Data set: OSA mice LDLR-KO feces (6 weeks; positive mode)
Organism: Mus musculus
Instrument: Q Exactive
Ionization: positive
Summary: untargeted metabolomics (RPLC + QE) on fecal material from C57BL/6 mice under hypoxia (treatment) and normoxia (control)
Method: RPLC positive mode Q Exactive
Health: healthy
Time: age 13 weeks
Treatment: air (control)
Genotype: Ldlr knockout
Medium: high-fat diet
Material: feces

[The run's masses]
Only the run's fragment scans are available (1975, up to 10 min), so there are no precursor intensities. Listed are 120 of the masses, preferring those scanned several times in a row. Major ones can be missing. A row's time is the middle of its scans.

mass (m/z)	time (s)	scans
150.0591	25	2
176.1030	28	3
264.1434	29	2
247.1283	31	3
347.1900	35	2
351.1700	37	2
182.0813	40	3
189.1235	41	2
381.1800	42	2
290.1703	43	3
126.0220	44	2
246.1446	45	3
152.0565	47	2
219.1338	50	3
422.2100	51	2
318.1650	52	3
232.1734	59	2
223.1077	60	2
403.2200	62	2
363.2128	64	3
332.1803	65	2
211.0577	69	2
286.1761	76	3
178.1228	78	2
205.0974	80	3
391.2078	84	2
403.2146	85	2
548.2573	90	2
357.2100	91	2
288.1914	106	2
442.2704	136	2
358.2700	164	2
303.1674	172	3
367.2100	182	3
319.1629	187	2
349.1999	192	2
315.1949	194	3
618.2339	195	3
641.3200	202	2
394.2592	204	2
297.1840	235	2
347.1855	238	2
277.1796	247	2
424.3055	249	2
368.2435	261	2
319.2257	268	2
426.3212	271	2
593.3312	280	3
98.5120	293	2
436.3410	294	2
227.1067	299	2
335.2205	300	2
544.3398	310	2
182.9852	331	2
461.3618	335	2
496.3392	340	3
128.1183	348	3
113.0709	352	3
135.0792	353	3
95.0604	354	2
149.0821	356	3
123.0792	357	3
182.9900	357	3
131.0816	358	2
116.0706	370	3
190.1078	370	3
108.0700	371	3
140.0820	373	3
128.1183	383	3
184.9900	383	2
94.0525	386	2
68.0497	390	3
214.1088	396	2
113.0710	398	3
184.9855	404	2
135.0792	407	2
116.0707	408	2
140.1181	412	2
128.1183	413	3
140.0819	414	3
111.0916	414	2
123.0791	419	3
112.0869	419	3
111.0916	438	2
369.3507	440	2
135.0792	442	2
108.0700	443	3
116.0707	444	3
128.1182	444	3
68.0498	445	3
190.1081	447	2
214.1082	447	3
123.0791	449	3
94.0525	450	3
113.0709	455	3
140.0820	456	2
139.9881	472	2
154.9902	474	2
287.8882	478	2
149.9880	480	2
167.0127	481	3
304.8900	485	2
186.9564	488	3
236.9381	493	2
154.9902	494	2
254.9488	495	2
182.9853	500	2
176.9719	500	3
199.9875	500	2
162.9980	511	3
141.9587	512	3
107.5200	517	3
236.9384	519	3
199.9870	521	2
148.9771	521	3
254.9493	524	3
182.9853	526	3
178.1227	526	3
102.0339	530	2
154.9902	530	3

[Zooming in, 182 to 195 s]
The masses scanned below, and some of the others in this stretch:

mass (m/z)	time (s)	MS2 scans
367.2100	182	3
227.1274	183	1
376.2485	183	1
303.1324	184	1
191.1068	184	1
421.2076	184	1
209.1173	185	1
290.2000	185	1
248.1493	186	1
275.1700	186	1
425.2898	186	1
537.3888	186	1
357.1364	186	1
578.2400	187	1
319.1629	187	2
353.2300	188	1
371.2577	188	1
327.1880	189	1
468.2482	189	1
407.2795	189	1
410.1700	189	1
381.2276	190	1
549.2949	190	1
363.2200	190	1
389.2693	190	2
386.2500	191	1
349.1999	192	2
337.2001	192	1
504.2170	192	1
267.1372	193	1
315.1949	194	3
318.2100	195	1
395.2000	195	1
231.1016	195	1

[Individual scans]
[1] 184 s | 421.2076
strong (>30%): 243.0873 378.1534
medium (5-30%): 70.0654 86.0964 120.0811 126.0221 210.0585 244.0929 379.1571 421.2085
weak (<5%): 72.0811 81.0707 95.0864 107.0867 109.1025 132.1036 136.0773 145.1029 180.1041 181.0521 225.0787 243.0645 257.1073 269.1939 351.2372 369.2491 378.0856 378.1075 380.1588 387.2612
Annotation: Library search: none. No confident formula. Fragments with one fitting formula: 120.0811 C8H10N+, 86.0964 C5H12N+, 70.0654 C4H8N+. Often a marker: 86.0964 (leucine or isoleucine immonium); isomers are possible.

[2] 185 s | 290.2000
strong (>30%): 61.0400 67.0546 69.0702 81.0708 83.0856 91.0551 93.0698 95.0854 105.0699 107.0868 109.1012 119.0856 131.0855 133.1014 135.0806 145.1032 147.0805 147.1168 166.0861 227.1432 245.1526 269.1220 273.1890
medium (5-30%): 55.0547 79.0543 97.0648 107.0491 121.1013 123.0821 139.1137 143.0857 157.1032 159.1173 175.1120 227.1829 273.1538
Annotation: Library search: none. No confident formula. Fragments with one fitting formula: 109.1012 C8H13+, 95.0854 C7H11+, 83.0856 C6H11+, 81.0708 C6H9+, 79.0543 C6H7+, 69.0702 C5H9+, 67.0546 C5H7+, 55.0547 C4H7+.

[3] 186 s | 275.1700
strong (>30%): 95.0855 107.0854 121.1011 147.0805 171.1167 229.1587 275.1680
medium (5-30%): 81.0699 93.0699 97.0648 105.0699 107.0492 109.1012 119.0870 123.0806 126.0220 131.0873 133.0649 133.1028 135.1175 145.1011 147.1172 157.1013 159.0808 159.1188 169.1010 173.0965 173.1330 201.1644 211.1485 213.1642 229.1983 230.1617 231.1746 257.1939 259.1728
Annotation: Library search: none. No confident formula.

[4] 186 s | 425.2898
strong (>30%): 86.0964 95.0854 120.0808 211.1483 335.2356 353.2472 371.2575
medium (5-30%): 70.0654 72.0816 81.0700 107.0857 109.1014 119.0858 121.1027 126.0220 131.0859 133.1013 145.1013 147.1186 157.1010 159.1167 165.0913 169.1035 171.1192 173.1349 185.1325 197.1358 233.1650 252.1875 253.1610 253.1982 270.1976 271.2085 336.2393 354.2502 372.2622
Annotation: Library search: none. No confident formula. Mass differences fit 3 H2O to 371.2575. Fragments with one fitting formula: 159.1167 C12H15+, 157.1010 C12H13+, 145.1013 C11H13+, 133.1013 C10H13+, 131.0859 C10H11+, 120.0808 C8H10N+, 119.0858 C9H11+, 109.1014 C8H13+, 107.0857 C8H11+, 95.0854 C7H11+, 86.0964 C5H12N+, 81.0700 C6H9+, 72.0816 C4H10N+, 70.0654 C4H8N+. Often a marker: 120.0808 (phenylalanine immonium), 86.0964 (leucine or isoleucine immonium), 70.0654 (proline immonium); isomers are possible.

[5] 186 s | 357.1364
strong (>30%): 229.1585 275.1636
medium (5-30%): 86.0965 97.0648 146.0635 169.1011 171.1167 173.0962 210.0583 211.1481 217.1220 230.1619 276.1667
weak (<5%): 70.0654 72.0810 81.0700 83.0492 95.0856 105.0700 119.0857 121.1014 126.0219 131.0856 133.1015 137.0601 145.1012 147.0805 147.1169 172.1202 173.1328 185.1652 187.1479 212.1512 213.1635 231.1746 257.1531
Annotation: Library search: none. No confident formula. Fragments with one fitting formula: 171.1167 C13H15+, 169.1011 C13H13+, 86.0965 C5H12N+. Often a marker: 86.0965 (leucine or isoleucine immonium); isomers are possible.

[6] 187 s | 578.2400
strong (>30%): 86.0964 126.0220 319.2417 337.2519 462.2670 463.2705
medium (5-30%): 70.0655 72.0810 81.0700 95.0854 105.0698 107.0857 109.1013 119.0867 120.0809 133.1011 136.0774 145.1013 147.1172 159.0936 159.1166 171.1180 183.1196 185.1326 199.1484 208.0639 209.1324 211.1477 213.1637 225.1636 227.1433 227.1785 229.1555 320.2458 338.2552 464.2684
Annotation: Tentatively 3-Sulfocholyltaurine, CC(CCC(=O)NCCS(=O)(=O)O)C1CCC2C3C(O)CC4CC(OS(=O)(=O)O)CCC4(C)C3CC(O)C12C or a related isomer (C26H45NO10S2, [M+H-H2O]+). Estimated probability 0.52. Likely class: Steroids and steroid derivatives.
Possible structures (probability):
  3-Sulfocholyltaurine, CC(CCC(=O)NCCS(=O)(=O)O)C1CCC2C3C(O)CC4CC(OS(=O)(=O)O)CCC4(C)C3CC(O)C12C as [M+H-H2O]+ 0.20
  CC(CCC(=O)NCCS(=O)(=O)O)C1CCC2C3C(OS(=O)(=O)O)CC4CC(O)CCC4(C)C3CC(O)C12C as [M+H-H2O]+ 0.07
  CC(CCC(=O)NCCS(=O)(=O)O)C1CCC2C3C(O)C=C4CC(OS(=O)(=O)O)CCC4(C)C3CCC12C as [M+H]+ 0.06
  none of these 0.67
Fragment ions:
  70.0655: C4H8N+
  72.0810: C4H10N+
  81.0700: C6H9+
  86.0964: C5H12N+
  95.0854: C7H11+
  105.0698: C8H9+
  107.0857: C8H11+
  109.1013: C8H13+
  120.0809: C8H10N+
  126.0220: C2H8NO3S+
  133.1011: C10H13+
  145.1013: C11H13+
  147.1172: C11H15+
  159.1166: C12H15+
  171.1180: C13H15+
  183.1196: C11H19S+
  185.1326: C14H17+
  199.1484: C15H19+
  208.0639: C7H14NO4S+
  209.1324: C16H17+
  211.1477: C16H19+
  213.1637: C16H21+
  225.1636: C17H21+
  227.1433: C16H19O+
  227.1785: C17H23+
  319.2417: C24H31+
  337.2519: C24H33O+
  462.2670: C22H40NO9+
  464.2684: C22H42NO7S+

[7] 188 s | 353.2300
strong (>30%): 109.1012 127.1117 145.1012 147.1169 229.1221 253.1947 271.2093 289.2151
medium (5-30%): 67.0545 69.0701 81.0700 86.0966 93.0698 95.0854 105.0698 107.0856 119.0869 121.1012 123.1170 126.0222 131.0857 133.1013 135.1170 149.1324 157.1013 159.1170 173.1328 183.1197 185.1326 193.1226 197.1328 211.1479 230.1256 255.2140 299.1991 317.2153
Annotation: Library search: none. No confident formula. Mass differences fit 3 H2O to 299.1991, CH2O2 + H2O to 289.2151. Fragments with one fitting formula: 173.1328 C13H17+, 159.1170 C12H15+, 157.1013 C12H13+, 149.1324 C11H17+, 147.1169 C11H15+, 145.1012 C11H13+, 135.1170 C10H15+, 133.1013 C10H13+, 131.0857 C10H11+, 123.1170 C9H15+, 121.1012 C9H13+, 109.1012 C8H13+, 107.0856 C8H11+, 105.0698 C8H9+, 95.0854 C7H11+, 93.0698 C7H9+, 86.0966 C5H12N+, 81.0700 C6H9+, 69.0701 C5H9+, 67.0545 C5H7+.

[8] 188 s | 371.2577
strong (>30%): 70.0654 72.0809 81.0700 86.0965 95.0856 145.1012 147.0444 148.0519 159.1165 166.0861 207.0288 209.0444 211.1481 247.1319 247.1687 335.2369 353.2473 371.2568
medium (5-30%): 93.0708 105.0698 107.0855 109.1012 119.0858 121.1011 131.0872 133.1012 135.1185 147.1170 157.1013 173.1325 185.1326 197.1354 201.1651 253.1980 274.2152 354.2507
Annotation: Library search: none. No confident formula. Mass differences fit H2O to 353.2473, 2 H2O to 335.2369. Fragments with one fitting formula: 173.1325 C13H17+, 159.1165 C12H15+, 157.1013 C12H13+, 147.1170 C11H15+, 145.1012 C11H13+, 133.1012 C10H13+, 121.1011 C9H13+, 119.0858 C9H11+, 109.1012 C8H13+, 107.0855 C8H11+, 105.0698 C8H9+, 95.0856 C7H11+, 93.0708 C7H9+, 86.0965 C5H12N+, 81.0700 C6H9+, 72.0809 C4H10N+, 70.0654 C4H8N+. Often a marker: 86.0965 (leucine or isoleucine immonium), 70.0654 (proline immonium); isomers are possible.

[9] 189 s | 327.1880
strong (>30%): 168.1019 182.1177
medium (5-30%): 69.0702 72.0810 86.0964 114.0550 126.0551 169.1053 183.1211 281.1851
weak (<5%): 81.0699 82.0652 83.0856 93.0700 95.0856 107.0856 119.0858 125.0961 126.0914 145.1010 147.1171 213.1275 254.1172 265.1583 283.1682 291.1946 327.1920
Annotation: C16H27N2O5+; most likely C16H26N2O5 as [M+H]+. No structure assigned. Estimated probability 0.72.
Fragment ions:
  69.0702: C5H9+
  72.0810: C4H10N+
  86.0964: C5H12N+
  114.0550: C5H8NO2+
  126.0551: C6H8NO2+
  168.1019: C9H14NO2+
  182.1177: C10H16NO2+
  281.1851: C15H25N2O3+
  327.1920: C16H27N2O5+ precursor

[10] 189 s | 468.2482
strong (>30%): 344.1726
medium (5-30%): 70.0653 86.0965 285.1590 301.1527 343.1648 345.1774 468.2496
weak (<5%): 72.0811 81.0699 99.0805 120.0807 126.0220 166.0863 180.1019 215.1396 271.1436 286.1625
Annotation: Ion formula probably C21H34N5O7+. The call may need more than this one scan. Estimated probability 0.67.
Possible structures for C21H33N5O7 [M+H]+ (probability):
  CC(C)CC(NC(=O)C1CCCN1C(=O)C(CCC(N)=O)NC(=O)C1CCC(=O)N1)C(=O)O 0.13
  CCC(C)C(NC(=O)C1CCCN1C(=O)C(CCC(N)=O)NC(=O)C1CCC(=O)N1)C(=O)O (in silico) 0.04
  none of these 0.83
Fragment ions:
  70.0653: C4H8N+
  86.0965: C5H12N+
  285.1590: C17H21N2O2+
  343.1648: C19H23N2O4+
  468.2496: C21H34N5O7+ precursor

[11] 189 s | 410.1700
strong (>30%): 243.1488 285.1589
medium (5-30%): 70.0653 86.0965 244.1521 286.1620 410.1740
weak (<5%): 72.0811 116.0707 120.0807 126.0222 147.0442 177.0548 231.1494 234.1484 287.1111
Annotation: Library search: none. No confident formula. Fragments with one fitting formula: 86.0965 C5H12N+, 70.0653 C4H8N+.

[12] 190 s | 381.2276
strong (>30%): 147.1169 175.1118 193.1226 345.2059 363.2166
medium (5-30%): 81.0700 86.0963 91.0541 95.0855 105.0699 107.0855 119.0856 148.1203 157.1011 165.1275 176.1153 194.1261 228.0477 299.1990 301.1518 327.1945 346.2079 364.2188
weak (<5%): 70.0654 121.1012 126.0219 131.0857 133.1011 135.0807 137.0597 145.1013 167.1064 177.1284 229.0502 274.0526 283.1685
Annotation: C21H33O6+; most likely C21H32O6 as [M+H]+. No structure assigned. Estimated probability 0.75.
Fragment ions:
  81.0700: C6H9+
  91.0541: C7H7+
  95.0855: C7H11+
  105.0699: C8H9+
  107.0855: C8H11+
  119.0856: C9H11+
  131.0857: C10H11+
  133.1011: C10H13+
  145.1013: C11H13+
  147.1169: C11H15+
  157.1011: C12H13+
  165.1275: C11H17O+
  167.1064: C10H15O2+
  175.1118: C12H15O+
  193.1226: C12H17O2+
  283.1685: C19H23O2+
  299.1990: C20H27O2+
  327.1945: C21H27O3+
  345.2059: C21H29O4+
  363.2166: C21H31O5+

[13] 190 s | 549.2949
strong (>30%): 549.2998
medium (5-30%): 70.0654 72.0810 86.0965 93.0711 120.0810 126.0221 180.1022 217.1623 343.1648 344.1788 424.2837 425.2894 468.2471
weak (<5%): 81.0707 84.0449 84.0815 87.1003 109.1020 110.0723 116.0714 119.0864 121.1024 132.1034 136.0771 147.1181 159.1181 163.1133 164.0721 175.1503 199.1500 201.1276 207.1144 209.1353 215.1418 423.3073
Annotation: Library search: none. No confident formula. Fragments with one fitting formula: 120.0810 C8H10N+, 119.0864 C9H11+, 116.0714 C5H10NO2+, 109.1020 C8H13+, 86.0965 C5H12N+, 84.0815 C5H10N+, 84.0449 C4H6NO+, 81.0707 C6H9+, 72.0810 C4H10N+, 70.0654 C4H8N+. Often a marker: 120.0810 (phenylalanine immonium), 86.0965 (leucine or isoleucine immonium), 70.0654 (proline immonium); isomers are possible.

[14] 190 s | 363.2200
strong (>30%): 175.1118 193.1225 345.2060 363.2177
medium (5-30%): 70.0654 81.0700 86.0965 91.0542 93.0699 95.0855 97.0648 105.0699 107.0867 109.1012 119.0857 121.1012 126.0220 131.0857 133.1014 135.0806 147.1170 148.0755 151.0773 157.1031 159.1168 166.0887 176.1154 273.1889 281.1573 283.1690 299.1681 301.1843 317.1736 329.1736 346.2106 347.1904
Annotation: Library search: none. No confident formula. Fragments with one fitting formula: 159.1168 C12H15+, 147.1170 C11H15+, 133.1014 C10H13+, 131.0857 C10H11+, 121.1012 C9H13+, 119.0857 C9H11+, 109.1012 C8H13+, 107.0867 C8H11+, 105.0699 C8H9+, 95.0855 C7H11+, 93.0699 C7H9+, 91.0542 C7H7+, 86.0965 C5H12N+, 81.0700 C6H9+, 70.0654 C4H8N+.

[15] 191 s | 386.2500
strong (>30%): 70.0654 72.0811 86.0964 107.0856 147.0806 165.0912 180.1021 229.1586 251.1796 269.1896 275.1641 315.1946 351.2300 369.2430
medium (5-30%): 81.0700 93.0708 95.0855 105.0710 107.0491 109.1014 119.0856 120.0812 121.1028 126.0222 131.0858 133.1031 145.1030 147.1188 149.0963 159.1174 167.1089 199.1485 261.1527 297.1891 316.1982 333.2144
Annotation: Ion formula probably C20H36NO6+. Estimated probability 0.76.
Fragment ions:
  81.0700: C6H9+
  93.0708: C7H9+
  95.0855: C7H11+
  105.0710: C8H9+
  107.0491: C7H7O+
  107.0856: C8H11+
  109.1014: C8H13+
  119.0856: C9H11+
  131.0858: C10H11+
  147.0806: C10H11O+
  149.0963: C10H13O+
  159.1174: C12H15+
  165.0912: C10H13O2+
  180.1021: C10H14NO2+
  199.1485: C15H19+
  251.1796: C19H23+
  269.1896: C19H25O+
  275.1641: C17H23O3+
  315.1946: C20H27O3+

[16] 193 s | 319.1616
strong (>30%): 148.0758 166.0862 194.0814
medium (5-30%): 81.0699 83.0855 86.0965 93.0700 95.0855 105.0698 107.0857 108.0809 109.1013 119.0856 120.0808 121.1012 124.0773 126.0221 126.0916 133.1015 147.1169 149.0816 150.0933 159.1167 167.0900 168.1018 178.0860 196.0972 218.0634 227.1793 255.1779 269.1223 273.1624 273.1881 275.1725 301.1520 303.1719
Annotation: Ion formula probably C12H23N4O6+. The call may need more than this one scan. Estimated probability 0.64.
Possible structures for C12H22N4O6 [M+H]+ (probability):
  Imidazolone A, NC(CCCN=C1NC(=O)C(CC(O)C(O)CO)N1)C(=O)O 0.17
  NC1=NC(CC(O)C(O)CO)C(=O)N1CCCC(N)C(=O)O 0.05
  N=C1NC(=O)C(CC(O)C(O)CO)N1CCCC(N)C(=O)O 0.04
  none of these 0.74
Fragment ions:
  81.0699: C6H9+
  83.0855: C6H11+
  86.0965: C5H12N+
  93.0700: C7H9+
  95.0855: C7H11+
  105.0698: C8H9+
  107.0857: C8H11+
  108.0809: C7H10N+
  109.1013: C8H13+
  119.0856: C9H11+
  120.0808: C8H10N+
  121.1012: C9H13+
  126.0916: C7H12NO+
  133.1015: C10H13+
  148.0758: C9H10NO+
  166.0862: C9H12NO2+
  168.1018: C9H14NO2+
  178.0860: C10H12NO2+
  194.0814: C10H12NO3+
  196.0972: C10H14NO3+
  218.0634: C6H10N4O5+•
  275.1725: C11H23N4O4+
  301.1520: C12H21N4O5+

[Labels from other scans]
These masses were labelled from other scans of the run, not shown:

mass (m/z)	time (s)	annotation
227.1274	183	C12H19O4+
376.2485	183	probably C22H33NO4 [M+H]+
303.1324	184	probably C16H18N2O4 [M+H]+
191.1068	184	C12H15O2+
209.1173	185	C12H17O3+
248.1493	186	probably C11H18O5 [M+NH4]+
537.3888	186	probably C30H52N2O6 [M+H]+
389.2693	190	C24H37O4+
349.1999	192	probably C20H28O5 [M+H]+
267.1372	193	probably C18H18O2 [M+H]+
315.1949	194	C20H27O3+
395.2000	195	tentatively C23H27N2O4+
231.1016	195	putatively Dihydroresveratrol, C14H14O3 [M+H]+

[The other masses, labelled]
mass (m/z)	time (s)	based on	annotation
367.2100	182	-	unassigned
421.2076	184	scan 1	unassigned
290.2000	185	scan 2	unassigned
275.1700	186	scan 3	unassigned
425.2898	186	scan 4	unassigned
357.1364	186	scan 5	unassigned
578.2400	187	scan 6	tentatively 3-Sulfocholyltaurine or an isomer, C26H45NO10S2 [M+H-H2O]+
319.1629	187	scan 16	tentatively C12H23N4O6+
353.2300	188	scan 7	unassigned
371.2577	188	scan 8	unassigned
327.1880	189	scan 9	probably C16H26N2O5 [M+H]+
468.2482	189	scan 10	tentatively C21H34N5O7+
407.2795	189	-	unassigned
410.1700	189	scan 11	unassigned
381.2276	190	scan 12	probably C21H32O6 [M+H]+
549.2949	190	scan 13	unassigned
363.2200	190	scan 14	unassigned
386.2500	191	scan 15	tentatively C20H36NO6+
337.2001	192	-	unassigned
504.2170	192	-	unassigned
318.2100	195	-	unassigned